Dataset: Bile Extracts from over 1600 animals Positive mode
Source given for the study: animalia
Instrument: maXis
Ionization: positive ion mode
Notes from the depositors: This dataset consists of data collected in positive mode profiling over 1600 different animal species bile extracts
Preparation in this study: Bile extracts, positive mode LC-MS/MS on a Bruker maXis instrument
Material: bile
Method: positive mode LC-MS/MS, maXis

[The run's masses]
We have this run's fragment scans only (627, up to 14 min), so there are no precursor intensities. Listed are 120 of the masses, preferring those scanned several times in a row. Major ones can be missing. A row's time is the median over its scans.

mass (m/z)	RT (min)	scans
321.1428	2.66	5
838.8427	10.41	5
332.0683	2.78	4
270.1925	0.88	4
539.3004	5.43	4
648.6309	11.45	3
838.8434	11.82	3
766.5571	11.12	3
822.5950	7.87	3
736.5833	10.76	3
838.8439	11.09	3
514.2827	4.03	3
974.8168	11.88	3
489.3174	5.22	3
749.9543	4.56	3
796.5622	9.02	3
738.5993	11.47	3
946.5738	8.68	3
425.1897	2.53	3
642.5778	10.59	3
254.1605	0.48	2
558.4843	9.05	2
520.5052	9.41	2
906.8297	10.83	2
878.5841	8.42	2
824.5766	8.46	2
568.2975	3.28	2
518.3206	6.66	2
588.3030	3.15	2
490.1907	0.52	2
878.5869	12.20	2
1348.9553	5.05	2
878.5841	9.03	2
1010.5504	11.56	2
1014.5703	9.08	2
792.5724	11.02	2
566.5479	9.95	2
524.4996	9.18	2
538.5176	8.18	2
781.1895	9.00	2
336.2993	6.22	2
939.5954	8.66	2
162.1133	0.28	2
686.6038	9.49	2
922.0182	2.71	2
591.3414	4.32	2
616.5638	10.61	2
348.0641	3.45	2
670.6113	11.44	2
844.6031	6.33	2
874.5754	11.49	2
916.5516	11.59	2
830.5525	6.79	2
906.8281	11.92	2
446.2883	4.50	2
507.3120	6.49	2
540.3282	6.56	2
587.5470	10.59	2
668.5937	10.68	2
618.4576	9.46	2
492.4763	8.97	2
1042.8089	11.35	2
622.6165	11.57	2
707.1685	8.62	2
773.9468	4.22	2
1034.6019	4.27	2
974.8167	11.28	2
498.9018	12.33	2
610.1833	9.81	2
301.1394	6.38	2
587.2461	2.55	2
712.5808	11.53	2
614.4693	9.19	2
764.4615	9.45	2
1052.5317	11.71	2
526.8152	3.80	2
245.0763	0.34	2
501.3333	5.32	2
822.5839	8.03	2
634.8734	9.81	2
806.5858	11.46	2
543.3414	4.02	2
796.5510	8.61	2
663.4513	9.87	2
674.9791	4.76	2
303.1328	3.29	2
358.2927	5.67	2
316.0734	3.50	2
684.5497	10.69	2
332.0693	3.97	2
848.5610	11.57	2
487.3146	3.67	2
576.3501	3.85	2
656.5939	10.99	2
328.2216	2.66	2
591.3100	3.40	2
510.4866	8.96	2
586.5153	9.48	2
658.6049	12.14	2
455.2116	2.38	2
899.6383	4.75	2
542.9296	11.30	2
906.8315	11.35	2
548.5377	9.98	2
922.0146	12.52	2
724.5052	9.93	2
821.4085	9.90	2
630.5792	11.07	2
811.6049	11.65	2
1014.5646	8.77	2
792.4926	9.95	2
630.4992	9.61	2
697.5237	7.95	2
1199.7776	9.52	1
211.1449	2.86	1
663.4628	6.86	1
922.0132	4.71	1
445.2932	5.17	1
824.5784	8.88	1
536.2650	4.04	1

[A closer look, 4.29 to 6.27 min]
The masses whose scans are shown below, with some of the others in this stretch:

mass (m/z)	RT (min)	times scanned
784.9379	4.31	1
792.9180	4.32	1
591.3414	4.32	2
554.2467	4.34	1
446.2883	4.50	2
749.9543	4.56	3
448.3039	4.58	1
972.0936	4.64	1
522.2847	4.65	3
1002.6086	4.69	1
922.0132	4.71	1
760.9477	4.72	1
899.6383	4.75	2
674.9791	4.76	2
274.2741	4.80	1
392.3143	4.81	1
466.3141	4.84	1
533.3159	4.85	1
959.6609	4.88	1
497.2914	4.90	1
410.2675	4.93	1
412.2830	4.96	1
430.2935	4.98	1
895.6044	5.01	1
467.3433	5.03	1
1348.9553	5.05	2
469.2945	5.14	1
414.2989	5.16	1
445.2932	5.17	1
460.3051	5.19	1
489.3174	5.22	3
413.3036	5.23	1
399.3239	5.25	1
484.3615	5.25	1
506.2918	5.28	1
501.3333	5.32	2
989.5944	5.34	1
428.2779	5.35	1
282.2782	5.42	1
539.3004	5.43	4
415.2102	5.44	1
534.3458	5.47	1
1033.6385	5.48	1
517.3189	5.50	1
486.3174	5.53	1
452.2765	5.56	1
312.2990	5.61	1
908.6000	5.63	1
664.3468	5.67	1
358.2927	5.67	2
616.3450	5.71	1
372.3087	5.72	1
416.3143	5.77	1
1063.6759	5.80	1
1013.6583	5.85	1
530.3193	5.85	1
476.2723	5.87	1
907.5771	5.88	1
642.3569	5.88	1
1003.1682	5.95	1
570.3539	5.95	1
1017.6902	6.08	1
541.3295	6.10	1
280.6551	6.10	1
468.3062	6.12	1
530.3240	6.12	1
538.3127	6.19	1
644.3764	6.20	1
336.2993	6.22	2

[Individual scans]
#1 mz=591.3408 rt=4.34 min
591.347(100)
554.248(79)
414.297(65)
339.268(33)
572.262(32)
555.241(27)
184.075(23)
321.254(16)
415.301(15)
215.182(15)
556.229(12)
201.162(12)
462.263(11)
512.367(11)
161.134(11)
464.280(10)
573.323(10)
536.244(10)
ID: Tentative composition C28H52N2O9P+. This ion alone may not settle the call.
Peak assignments:
  m/z 591.347 precursor
  m/z 464.280 C22H43NO7P+
  m/z 462.263 C22H41NO7P+
  m/z 215.182 C16H23+
  m/z 161.134 C12H17+

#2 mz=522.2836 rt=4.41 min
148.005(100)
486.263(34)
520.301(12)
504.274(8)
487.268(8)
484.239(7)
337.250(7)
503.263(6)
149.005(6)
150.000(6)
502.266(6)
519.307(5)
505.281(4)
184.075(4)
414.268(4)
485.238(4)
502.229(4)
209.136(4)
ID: Likely formula C26H45NO6S ([M+Na]+, ion C26H45NNaO6S+). Class: Steroids and steroid derivatives.
Peak assignments:
  m/z 504.274 C26H43NNaO5S+ (loss of H2O)
Ranked candidates for C26H45NO6S [M+Na]+:
  Taurodeoxycholic acid, CC(CCC(=O)NCCS(=O)(=O)O)C1CCC2C3CCC4CC(O)CCC4(C)C3CC(O)C12C: 0.07
  CC(CCC(=O)NCCS(=O)(=O)O)C1CCC2C1C(C)CC1C2C(O)CC2CC(O)CCC21C: 0.03
  none of these: 0.90

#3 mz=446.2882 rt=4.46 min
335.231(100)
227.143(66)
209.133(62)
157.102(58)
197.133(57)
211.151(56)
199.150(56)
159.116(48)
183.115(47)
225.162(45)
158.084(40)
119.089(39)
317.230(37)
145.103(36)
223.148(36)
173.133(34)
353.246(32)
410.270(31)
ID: The ion is C26H40NO5+. Class: Steroids and steroid derivatives.
Peak assignments:
  m/z 410.270 C26H36NO3+ (loss of 2 H2O)
  m/z 353.246 C24H33O2+ (loss of C2H7NO3)
  m/z 227.143 C16H19O+
  m/z 225.162 C17H21+
  m/z 223.148 C17H19+
  m/z 211.151 C16H19+
  m/z 209.133 C16H17+
  m/z 199.150 C15H19+
  m/z 197.133 C15H17+
  m/z 173.133 C13H17+
  m/z 159.116 C12H15+
  m/z 157.102 C12H13+
  m/z 145.103 C11H13+

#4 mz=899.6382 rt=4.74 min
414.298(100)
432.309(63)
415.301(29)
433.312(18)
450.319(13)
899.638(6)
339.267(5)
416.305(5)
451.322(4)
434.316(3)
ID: The ion is C52H87N2O10+. A better scan would help confirm this.

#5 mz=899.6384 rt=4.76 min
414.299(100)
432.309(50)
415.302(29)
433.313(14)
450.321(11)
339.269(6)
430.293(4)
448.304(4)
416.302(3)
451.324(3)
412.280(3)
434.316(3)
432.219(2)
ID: The ion is C52H87N2O10+. A better scan would help confirm this.

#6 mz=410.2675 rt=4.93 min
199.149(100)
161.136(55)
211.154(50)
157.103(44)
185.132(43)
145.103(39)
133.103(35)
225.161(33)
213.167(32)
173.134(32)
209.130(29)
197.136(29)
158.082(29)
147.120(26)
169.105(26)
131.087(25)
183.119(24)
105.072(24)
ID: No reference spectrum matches. No confident formula.

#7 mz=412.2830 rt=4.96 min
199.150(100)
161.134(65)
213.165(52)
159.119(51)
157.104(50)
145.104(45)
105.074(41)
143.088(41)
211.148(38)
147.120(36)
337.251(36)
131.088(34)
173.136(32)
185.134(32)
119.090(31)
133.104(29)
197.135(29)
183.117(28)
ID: Likely formula C26H41NO5 ([M+H-2H2O]+, ion C26H38NO3+). Class: Steroids and steroid derivatives.
Peak assignments:
  m/z 337.251 C24H33O+ (loss of C2H5NO2)
  m/z 213.165 C16H21+
  m/z 211.148 C16H19+
  m/z 199.150 C15H19+
  m/z 197.135 C15H17+
  m/z 185.134 C14H17+
  m/z 183.117 C14H15+
  m/z 161.134 C12H17+
  m/z 159.119 C12H15+
  m/z 131.088 C10H11+

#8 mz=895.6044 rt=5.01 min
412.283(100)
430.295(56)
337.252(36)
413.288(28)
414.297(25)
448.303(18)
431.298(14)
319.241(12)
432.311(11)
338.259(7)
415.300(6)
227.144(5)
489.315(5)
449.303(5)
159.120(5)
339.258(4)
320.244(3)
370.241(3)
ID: Appears at about the same time as scan 7, and the two masses fit one molecule, C26H41NO5, as [M+H-2H2O]+ there and [2M+H]+ here. The ion is then C52H83N2O10+.
Peak assignments:
  m/z 432.311 C26H42NO4+
  m/z 430.295 C26H40NO4+
  m/z 412.283 C26H38NO3+
  m/z 227.144 C16H19O+

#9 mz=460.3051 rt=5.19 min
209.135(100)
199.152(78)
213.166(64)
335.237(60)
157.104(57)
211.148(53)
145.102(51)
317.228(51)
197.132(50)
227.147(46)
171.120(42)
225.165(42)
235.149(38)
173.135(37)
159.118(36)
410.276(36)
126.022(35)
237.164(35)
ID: Tentative composition C27H42NO5+.
Peak assignments:
  m/z 335.237 C24H31O+
  m/z 317.228 C24H29+
  m/z 237.164 C18H21+
  m/z 235.149 C18H19+
  m/z 225.165 C17H21+
  m/z 213.166 C16H21+
  m/z 211.148 C16H19+
  m/z 209.135 C16H17+
  m/z 197.132 C15H17+
  m/z 173.135 C13H17+
  m/z 159.118 C12H15+
  m/z 145.102 C11H13+

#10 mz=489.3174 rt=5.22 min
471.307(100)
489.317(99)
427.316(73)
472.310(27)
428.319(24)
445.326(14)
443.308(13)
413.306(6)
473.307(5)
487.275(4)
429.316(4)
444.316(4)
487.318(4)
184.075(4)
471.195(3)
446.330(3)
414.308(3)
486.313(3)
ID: Likely formula C27H46O6 ([M+Na]+, ion C27H46NaO6+). Class: Steroids and steroid derivatives.
Peak assignments:
  m/z 489.317 precursor
  m/z 471.307 C27H44NaO5+ (loss of H2O)
  m/z 445.326 C26H46NaO4+ (loss of CO2)
  m/z 427.316 C26H44NaO3+ (loss of CH2O3)
Ranked candidates for C27H46O6 [M+Na]+:
  CC(CCC(O)C(C)C(=O)O)C1CCC2C3C(O)CC4CC(O)CCC4(C)C3CC(O)C12C: 0.07
  CC(CCCC(C)(O)C(=O)O)C1CCC2C3C(O)CC4CC(O)CCC4(C)C3CC(O)C12C: 0.05
  none of these: 0.88

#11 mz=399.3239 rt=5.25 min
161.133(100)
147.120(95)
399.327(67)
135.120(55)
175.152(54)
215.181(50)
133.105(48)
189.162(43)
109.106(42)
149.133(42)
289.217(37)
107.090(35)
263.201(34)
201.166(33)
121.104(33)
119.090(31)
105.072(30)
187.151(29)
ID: Tentative composition C27H43O2+. A better scan would help confirm this.

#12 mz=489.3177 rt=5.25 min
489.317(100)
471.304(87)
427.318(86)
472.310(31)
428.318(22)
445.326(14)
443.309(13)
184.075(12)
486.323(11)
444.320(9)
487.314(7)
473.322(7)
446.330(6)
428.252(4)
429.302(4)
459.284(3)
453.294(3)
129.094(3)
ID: Likely formula C27H46O6 ([M+Na]+, ion C27H46NaO6+). Class: Steroids and steroid derivatives.
Peak assignments:
  m/z 471.304 C27H44NaO5+ (loss of H2O)
  m/z 445.326 C26H46NaO4+ (loss of CO2)
  m/z 427.318 C26H44NaO3+ (loss of CH2O3)
Ranked candidates for C27H46O6 [M+Na]+:
  CC(CCC(O)C(C)C(=O)O)C1CCC2C3C(O)CC4CC(O)CCC4(C)C3CC(O)C12C: 0.07
  CC(CCCC(C)(O)C(=O)O)C1CCC2C3C(O)CC4CC(O)CCC4(C)C3CC(O)C12C: 0.05
  none of these: 0.88

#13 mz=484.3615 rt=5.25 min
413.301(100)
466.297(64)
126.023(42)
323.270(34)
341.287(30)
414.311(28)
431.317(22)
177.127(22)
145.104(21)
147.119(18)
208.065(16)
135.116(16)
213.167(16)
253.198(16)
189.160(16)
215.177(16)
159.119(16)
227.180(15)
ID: Appears at about the same time as scan 10, and the two masses fit one molecule, C27H46O6, as [M+Na]+ there and [M+NH4]+ here. The ion is then C27H50NO6+.
Peak assignments:
  m/z 431.317 C27H43O4+ (loss of 2 H2O + NH3)
  m/z 413.301 C27H41O3+
  m/z 341.287 C24H37O+
  m/z 253.198 C19H25+
  m/z 227.180 C17H23+
  m/z 213.167 C16H21+
  m/z 177.127 C12H17O+
  m/z 159.119 C12H15+
  m/z 135.116 C10H15+
Ranked candidates for C27H46O6 [M+NH4]+:
  CC(CCC(O)C(C)C(=O)O)C1CCC2C3C(O)CC4CC(O)CCC4(C)C3CC(O)C12C: 0.14
  none of these: 0.86

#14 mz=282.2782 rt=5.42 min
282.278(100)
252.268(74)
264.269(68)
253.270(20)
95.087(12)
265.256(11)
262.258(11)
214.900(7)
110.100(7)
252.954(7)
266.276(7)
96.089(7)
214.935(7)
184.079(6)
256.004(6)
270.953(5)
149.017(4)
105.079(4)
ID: The ion is C18H36NO+. Possibly formed in the source.
Peak assignments:
  m/z 282.278 precursor
  m/z 265.256 C18H33O+ (loss of NH3)
  m/z 264.269 C18H34N+ (loss of H2O)
  m/z 252.268 C17H34N+ (loss of CH2O)
  m/z 95.087 C7H11+

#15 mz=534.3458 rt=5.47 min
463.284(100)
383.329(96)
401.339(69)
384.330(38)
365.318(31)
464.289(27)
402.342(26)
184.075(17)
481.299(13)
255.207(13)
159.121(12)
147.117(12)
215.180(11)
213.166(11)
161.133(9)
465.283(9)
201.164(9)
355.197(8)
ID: The ion is C27H52NO7S+. Class: Steroids and steroid derivatives.
Peak assignments:
  m/z 481.299 C27H45O5S+ (loss of 2 H2O + NH3)
  m/z 463.284 C27H43O4S+
  m/z 215.180 C16H23+
  m/z 201.164 C15H21+
  m/z 184.075 C12H10NO+
  m/z 161.133 C12H17+
  m/z 159.121 C9H19S+
  m/z 147.117 C11H15+

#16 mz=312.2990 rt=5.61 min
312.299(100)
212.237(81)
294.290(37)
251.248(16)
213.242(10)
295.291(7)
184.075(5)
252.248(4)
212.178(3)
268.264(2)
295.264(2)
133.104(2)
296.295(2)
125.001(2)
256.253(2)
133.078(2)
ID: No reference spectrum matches. Candidate ion formulas, none certain: C18H38N3O+ 0.86. Top candidate: [M+H]+ of C18H37N3O. Under C18H38N3O+: assigned ions: 294.290 C18H36N3+, 251.248 C16H31N2+, 212.237 C14H30N+. Losses from the precursor: H2O to 294.290.

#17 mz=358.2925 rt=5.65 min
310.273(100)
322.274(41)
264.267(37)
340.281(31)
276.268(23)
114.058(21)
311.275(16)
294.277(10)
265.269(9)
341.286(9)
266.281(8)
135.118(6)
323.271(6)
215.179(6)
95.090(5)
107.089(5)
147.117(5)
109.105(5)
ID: The ion is C20H40NO4+.
Peak assignments:
  m/z 322.274 C20H36NO2+ (loss of 2 H2O)
  m/z 310.273 C19H36NO2+ (loss of CH4O2)
  m/z 294.277 C19H36NO+ (loss of CH2O2 + H2O)
  m/z 276.268 C19H34N+
  m/z 264.267 C18H34N+ (loss of C2H6O4)
  m/z 147.117 C11H15+
  m/z 135.118 C10H15+

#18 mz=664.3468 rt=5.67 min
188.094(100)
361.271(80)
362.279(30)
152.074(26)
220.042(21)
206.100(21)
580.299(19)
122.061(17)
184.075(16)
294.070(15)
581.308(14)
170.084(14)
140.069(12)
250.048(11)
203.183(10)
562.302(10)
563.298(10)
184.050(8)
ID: Likely formula C31H54NO12P ([M+H]+, ion C31H55NO12P+).
Peak assignments:
  m/z 581.308 C27H50O11P+ (loss of C4H5NO)
  m/z 580.299 C30H47NO8P+
  m/z 563.298 C27H48O10P+
  m/z 362.279 C19H41NO3P+
  m/z 361.271 C23H37O3+
  m/z 188.094 C8H14NO4+
  m/z 122.061 C7H8NO+
Ranked candidates for C31H54NO12P [M+H]+:
  CCCCCC=CCC=CCC=CCC=CCCCC(=O)OC(CO)COP(=O)(O)OCCNCC1(O)OCC(O)C(O)C1O (in silico): 0.13
  CCCCCC=CCC=CCC=CCC=CCCCC(=O)OCC(O)COP(=O)(O)OCCNCC1(O)OCC(O)C(O)C1O (in silico): 0.06
  none of these: 0.81

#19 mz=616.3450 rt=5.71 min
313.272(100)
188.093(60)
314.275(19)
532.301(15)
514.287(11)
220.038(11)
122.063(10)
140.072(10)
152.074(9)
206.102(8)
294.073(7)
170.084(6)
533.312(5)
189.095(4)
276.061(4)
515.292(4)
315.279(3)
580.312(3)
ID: Likely formula C27H54NO12P ([M+H]+, ion C27H55NO12P+). Class: Glycerophospholipids.
Peak assignments:
  m/z 533.312 C23H50O11P+ (loss of C4H5NO)
  m/z 532.301 C26H47NO8P+
  m/z 313.272 C19H37O3+
  m/z 294.073 C10H17NO7P+
  m/z 206.102 C8H16NO5+
  m/z 188.093 C8H14NO4+
  m/z 170.084 C8H12NO3+
  m/z 140.072 C7H10NO2+
Ranked candidates for C27H54NO12P [M+H]+:
  CCCCCCCCCCCCCCCC(=O)OCC(O)COP(=O)(O)OCCNCC1(O)OCC(O)C(O)C1O: 0.23
  CCCCCCCCCCCCCCCC(=O)OC(CO)COP(=O)(O)OCCNCC1(O)OCC(O)C(O)C1O: 0.09
  none of these: 0.68

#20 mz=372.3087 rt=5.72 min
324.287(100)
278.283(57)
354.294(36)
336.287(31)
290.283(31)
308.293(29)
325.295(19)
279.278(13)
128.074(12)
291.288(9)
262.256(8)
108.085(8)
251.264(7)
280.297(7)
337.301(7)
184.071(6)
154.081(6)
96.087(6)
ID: The ion is C21H42NO4+.
Peak assignments:
  m/z 336.287 C21H38NO2+ (loss of 2 H2O)
  m/z 324.287 C20H38NO2+ (loss of CH4O2)
  m/z 308.293 C20H38NO+ (loss of CH2O2 + H2O)
  m/z 290.283 C20H36N+
  m/z 278.283 C19H36N+ (loss of C2H6O4)
  m/z 262.256 C18H32N+

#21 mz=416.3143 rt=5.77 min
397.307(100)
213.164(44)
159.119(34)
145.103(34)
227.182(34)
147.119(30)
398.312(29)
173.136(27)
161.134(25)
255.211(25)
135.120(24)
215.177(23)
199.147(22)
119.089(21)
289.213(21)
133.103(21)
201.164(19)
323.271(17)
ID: The ion is C26H42NO3+. Class: Steroids and steroid derivatives.
Peak assignments:
  m/z 323.271 C24H35+ (loss of C2H7NO3)
  m/z 255.211 C19H27+
  m/z 227.182 C17H23+
  m/z 213.164 C16H21+
  m/z 201.164 C15H21+
  m/z 199.147 C15H19+
  m/z 161.134 C12H17+
  m/z 159.119 C12H15+
  m/z 145.103 C11H13+
  m/z 133.103 C10H13+

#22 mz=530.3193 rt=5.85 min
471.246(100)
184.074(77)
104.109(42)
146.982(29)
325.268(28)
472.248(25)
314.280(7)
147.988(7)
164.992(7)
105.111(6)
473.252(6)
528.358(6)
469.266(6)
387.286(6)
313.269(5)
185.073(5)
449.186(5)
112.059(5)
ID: Likely formula C25H50NO7P ([M+Na]+, ion C25H50NNaO7P+). Class: Glycerophospholipids.
Peak assignments:
  m/z 471.246 C22H41NaO7P+ (loss of C3H9N)
  m/z 469.266 C23H43NaO6P+ (loss of C2H7NO)
  m/z 314.280 C20H37NNa+
  m/z 164.992 C2H7NaO5P+
  m/z 146.982 C2H5NaO4P+

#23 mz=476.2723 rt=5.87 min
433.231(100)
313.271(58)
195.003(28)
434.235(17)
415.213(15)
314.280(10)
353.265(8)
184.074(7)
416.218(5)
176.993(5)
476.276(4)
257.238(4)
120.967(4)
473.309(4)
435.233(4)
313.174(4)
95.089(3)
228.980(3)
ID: A weak lead: LPE 16:0, C21H44NO7P, [M+Na]+.
Peak assignments:
  m/z 476.276 precursor
  m/z 433.231 C19H39NaO7P+ (loss of C2H5N)
  m/z 353.265 C19H38NaO4+
  m/z 195.003 C3H9NaO6P+
  m/z 176.993 C3H7NaO5P+

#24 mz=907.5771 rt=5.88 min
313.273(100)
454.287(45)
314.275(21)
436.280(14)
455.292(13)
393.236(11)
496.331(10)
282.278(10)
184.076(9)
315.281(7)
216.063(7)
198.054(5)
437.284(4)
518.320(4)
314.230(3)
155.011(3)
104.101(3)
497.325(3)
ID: Elutes with scan 23, and together they fit one molecule, C21H44NO7P, as [M+Na]+ there and [2M+H]+ here. The ion is then C42H89N2O14P2+.
Peak assignments:
  m/z 313.273 C19H37O3+
  m/z 282.278 C18H36NO+
  m/z 216.063 C5H15NO6P+

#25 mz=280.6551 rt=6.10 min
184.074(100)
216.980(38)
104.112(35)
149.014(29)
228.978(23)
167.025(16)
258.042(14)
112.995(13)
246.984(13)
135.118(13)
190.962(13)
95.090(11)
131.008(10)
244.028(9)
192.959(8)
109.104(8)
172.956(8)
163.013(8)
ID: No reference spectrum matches. No confident formula.

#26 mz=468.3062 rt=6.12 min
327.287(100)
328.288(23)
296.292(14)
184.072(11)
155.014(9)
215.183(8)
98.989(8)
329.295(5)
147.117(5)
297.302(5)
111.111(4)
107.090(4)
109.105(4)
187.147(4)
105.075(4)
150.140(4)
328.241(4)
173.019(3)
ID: The ion is C22H47NO7P+. Class: Glycerophospholipids.
Peak assignments:
  m/z 327.287 C20H39O3+
  m/z 296.292 C19H38NO+
  m/z 184.072 C5H15NO4P+
  m/z 147.117 C11H15+

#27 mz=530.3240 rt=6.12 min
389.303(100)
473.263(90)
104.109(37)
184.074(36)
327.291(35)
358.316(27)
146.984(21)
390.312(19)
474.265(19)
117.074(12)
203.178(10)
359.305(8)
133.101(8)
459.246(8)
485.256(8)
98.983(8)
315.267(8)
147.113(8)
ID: The ion is C27H49NO7P+. Class: Glycerophospholipids.
Peak assignments:
  m/z 473.263 C24H42O7P+ (loss of C3H7N)
  m/z 390.312 C21H45NO3P+
  m/z 389.303 C25H41O3+
  m/z 327.291 C20H39O3+
  m/z 315.267 C22H35O+
  m/z 203.178 C15H23+
  m/z 184.074 C5H15NO4P+
  m/z 146.984 C4H4O4P+
  m/z 133.101 C10H13+
  m/z 98.983 H4O4P+

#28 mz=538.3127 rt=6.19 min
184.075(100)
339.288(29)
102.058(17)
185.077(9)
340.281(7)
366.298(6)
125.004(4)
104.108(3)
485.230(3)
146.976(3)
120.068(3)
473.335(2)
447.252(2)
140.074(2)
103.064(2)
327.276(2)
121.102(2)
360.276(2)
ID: Tentative composition C25H49NO9P+. A better scan would help confirm this.
Peak assignments:
  m/z 366.298 C22H40NO3+
  m/z 339.288 C21H39O3+

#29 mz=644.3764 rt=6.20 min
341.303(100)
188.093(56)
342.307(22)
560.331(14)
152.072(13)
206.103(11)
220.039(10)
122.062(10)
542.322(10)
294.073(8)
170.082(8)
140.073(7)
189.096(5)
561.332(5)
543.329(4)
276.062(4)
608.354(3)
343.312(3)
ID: Likely formula C29H58NO12P ([M+H]+, ion C29H59NO12P+). Class: Glycerophospholipids.
Peak assignments:
  m/z 560.331 C28H51NO8P+
  m/z 543.329 C25H52O10P+
  m/z 341.303 C21H41O3+
  m/z 294.073 C10H17NO7P+
  m/z 206.103 C8H16NO5+
  m/z 188.093 C8H14NO4+
  m/z 170.082 C8H12NO3+
  m/z 152.072 C8H10NO2+
Ranked candidates for C29H58NO12P [M+H]+:
  CCCCCCCCCCCCCCCCCC(=O)OCC(O)COP(=O)(O)OCCNCC1(O)OCC(O)C(O)C1O: 0.32
  CCCCCCCCCCCCCCCCCC(=O)OC(CO)COP(=O)(O)OCCNCC1(O)OCC(O)C(O)C1O: 0.17
  none of these: 0.51

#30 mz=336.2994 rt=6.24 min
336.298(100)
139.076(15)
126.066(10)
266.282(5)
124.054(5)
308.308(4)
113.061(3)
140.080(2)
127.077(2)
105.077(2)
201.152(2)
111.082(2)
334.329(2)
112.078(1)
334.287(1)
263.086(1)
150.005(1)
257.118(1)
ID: Tentative composition C20H38N3O+. A better scan would help confirm this.
Peak assignments:
  m/z 336.298 precursor
  m/z 308.308 C19H38N3+ (loss of CO)
  m/z 266.282 C18H36N+ (loss of C2H2N2O)
  m/z 126.066 C5H8N3O+
  m/z 111.082 C7H11O+

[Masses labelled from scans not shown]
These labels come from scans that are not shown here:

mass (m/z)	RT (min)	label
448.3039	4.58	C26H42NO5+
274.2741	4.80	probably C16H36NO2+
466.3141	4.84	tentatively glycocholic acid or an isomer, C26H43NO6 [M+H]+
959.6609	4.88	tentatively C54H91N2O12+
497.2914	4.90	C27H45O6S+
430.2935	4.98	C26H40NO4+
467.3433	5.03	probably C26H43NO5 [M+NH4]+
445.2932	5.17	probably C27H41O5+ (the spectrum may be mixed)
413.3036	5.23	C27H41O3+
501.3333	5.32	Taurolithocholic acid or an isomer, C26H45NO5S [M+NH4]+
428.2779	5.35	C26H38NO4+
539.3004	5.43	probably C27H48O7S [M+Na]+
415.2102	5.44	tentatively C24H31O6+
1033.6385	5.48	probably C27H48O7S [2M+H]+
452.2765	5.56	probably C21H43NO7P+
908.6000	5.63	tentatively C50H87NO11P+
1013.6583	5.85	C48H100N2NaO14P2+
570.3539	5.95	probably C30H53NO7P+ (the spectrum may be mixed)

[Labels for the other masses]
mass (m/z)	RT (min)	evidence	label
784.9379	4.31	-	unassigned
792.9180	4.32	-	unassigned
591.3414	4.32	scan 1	tentatively C28H52N2O9P+
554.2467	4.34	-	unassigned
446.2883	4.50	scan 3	C26H40NO5+
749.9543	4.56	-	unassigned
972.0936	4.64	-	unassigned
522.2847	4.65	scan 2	probably C26H45NO6S [M+Na]+
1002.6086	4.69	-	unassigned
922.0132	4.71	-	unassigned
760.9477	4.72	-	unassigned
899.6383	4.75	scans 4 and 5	probably C52H87N2O10+
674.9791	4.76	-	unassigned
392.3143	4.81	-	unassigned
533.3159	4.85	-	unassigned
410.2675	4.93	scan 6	unassigned
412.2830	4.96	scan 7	probably C26H41NO5 [M+H-2H2O]+
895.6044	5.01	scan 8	tentatively C52H83N2O10+
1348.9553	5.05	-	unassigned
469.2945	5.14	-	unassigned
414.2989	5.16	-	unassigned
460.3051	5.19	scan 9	tentatively C27H42NO5+
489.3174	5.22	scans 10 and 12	probably C27H46O6 [M+Na]+
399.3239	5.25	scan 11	tentatively C27H43O2+
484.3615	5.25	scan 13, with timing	probably [M+NH4]+ of the molecule that gives 489.3174 (C27H46O6)
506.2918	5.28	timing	probably [M+Na]+ of the molecule that gives 501.3333 (Taurolithocholic acid or an isomer)
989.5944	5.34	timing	probably [2M+Na]+ of the molecule that gives 501.3333 (Taurolithocholic acid or an isomer)
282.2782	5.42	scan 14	C18H36NO+
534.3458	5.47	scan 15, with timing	probably [M+NH4]+ of the molecule that gives 539.3004 (C27H48O7S)
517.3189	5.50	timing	probably [M+H]+ of the molecule that gives 539.3004 (C27H48O7S)
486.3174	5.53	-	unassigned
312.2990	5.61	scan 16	unassigned
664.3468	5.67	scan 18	probably C31H54NO12P [M+H]+
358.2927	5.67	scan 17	C20H40NO4+
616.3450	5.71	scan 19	probably C27H54NO12P [M+H]+
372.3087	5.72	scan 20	C21H42NO4+
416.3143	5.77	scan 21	C26H42NO3+
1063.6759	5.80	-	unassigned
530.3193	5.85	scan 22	probably C25H50NO7P [M+Na]+
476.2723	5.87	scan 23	tentatively LPE 16:0, C21H44NO7P [M+Na]+
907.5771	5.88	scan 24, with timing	probably [2M+H]+ of the molecule that gives 476.2723 (tentatively LPE 16:0)
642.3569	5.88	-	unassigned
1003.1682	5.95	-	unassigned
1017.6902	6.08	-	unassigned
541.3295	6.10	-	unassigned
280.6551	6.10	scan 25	unassigned
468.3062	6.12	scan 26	C22H47NO7P+
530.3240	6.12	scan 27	C27H49NO7P+
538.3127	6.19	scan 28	tentatively C25H49NO9P+
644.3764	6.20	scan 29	probably C29H58NO12P [M+H]+
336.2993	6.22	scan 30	tentatively C20H38N3O+

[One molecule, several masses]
- At 5.22 min, 2 masses probably come from one molecule, C27H46O6: 489.3174 [M+Na]+ and 484.3615 [M+NH4]+.
- At 5.32 min, 3 masses probably come from one molecule, Taurolithocholic acid or an isomer (C26H45NO5S): 501.3333 [M+NH4]+, 506.2918 [M+Na]+ and 989.5944 [2M+Na]+.
- At 5.43 min, 3 masses probably come from one molecule, C27H48O7S: 539.3004 [M+Na]+, 517.3189 [M+H]+ and 534.3458 [M+NH4]+.
- At 5.87 min, 2 masses probably come from one molecule, tentatively LPE 16:0 (C21H44NO7P): 476.2723 [M+Na]+ and 907.5771 [2M+H]+.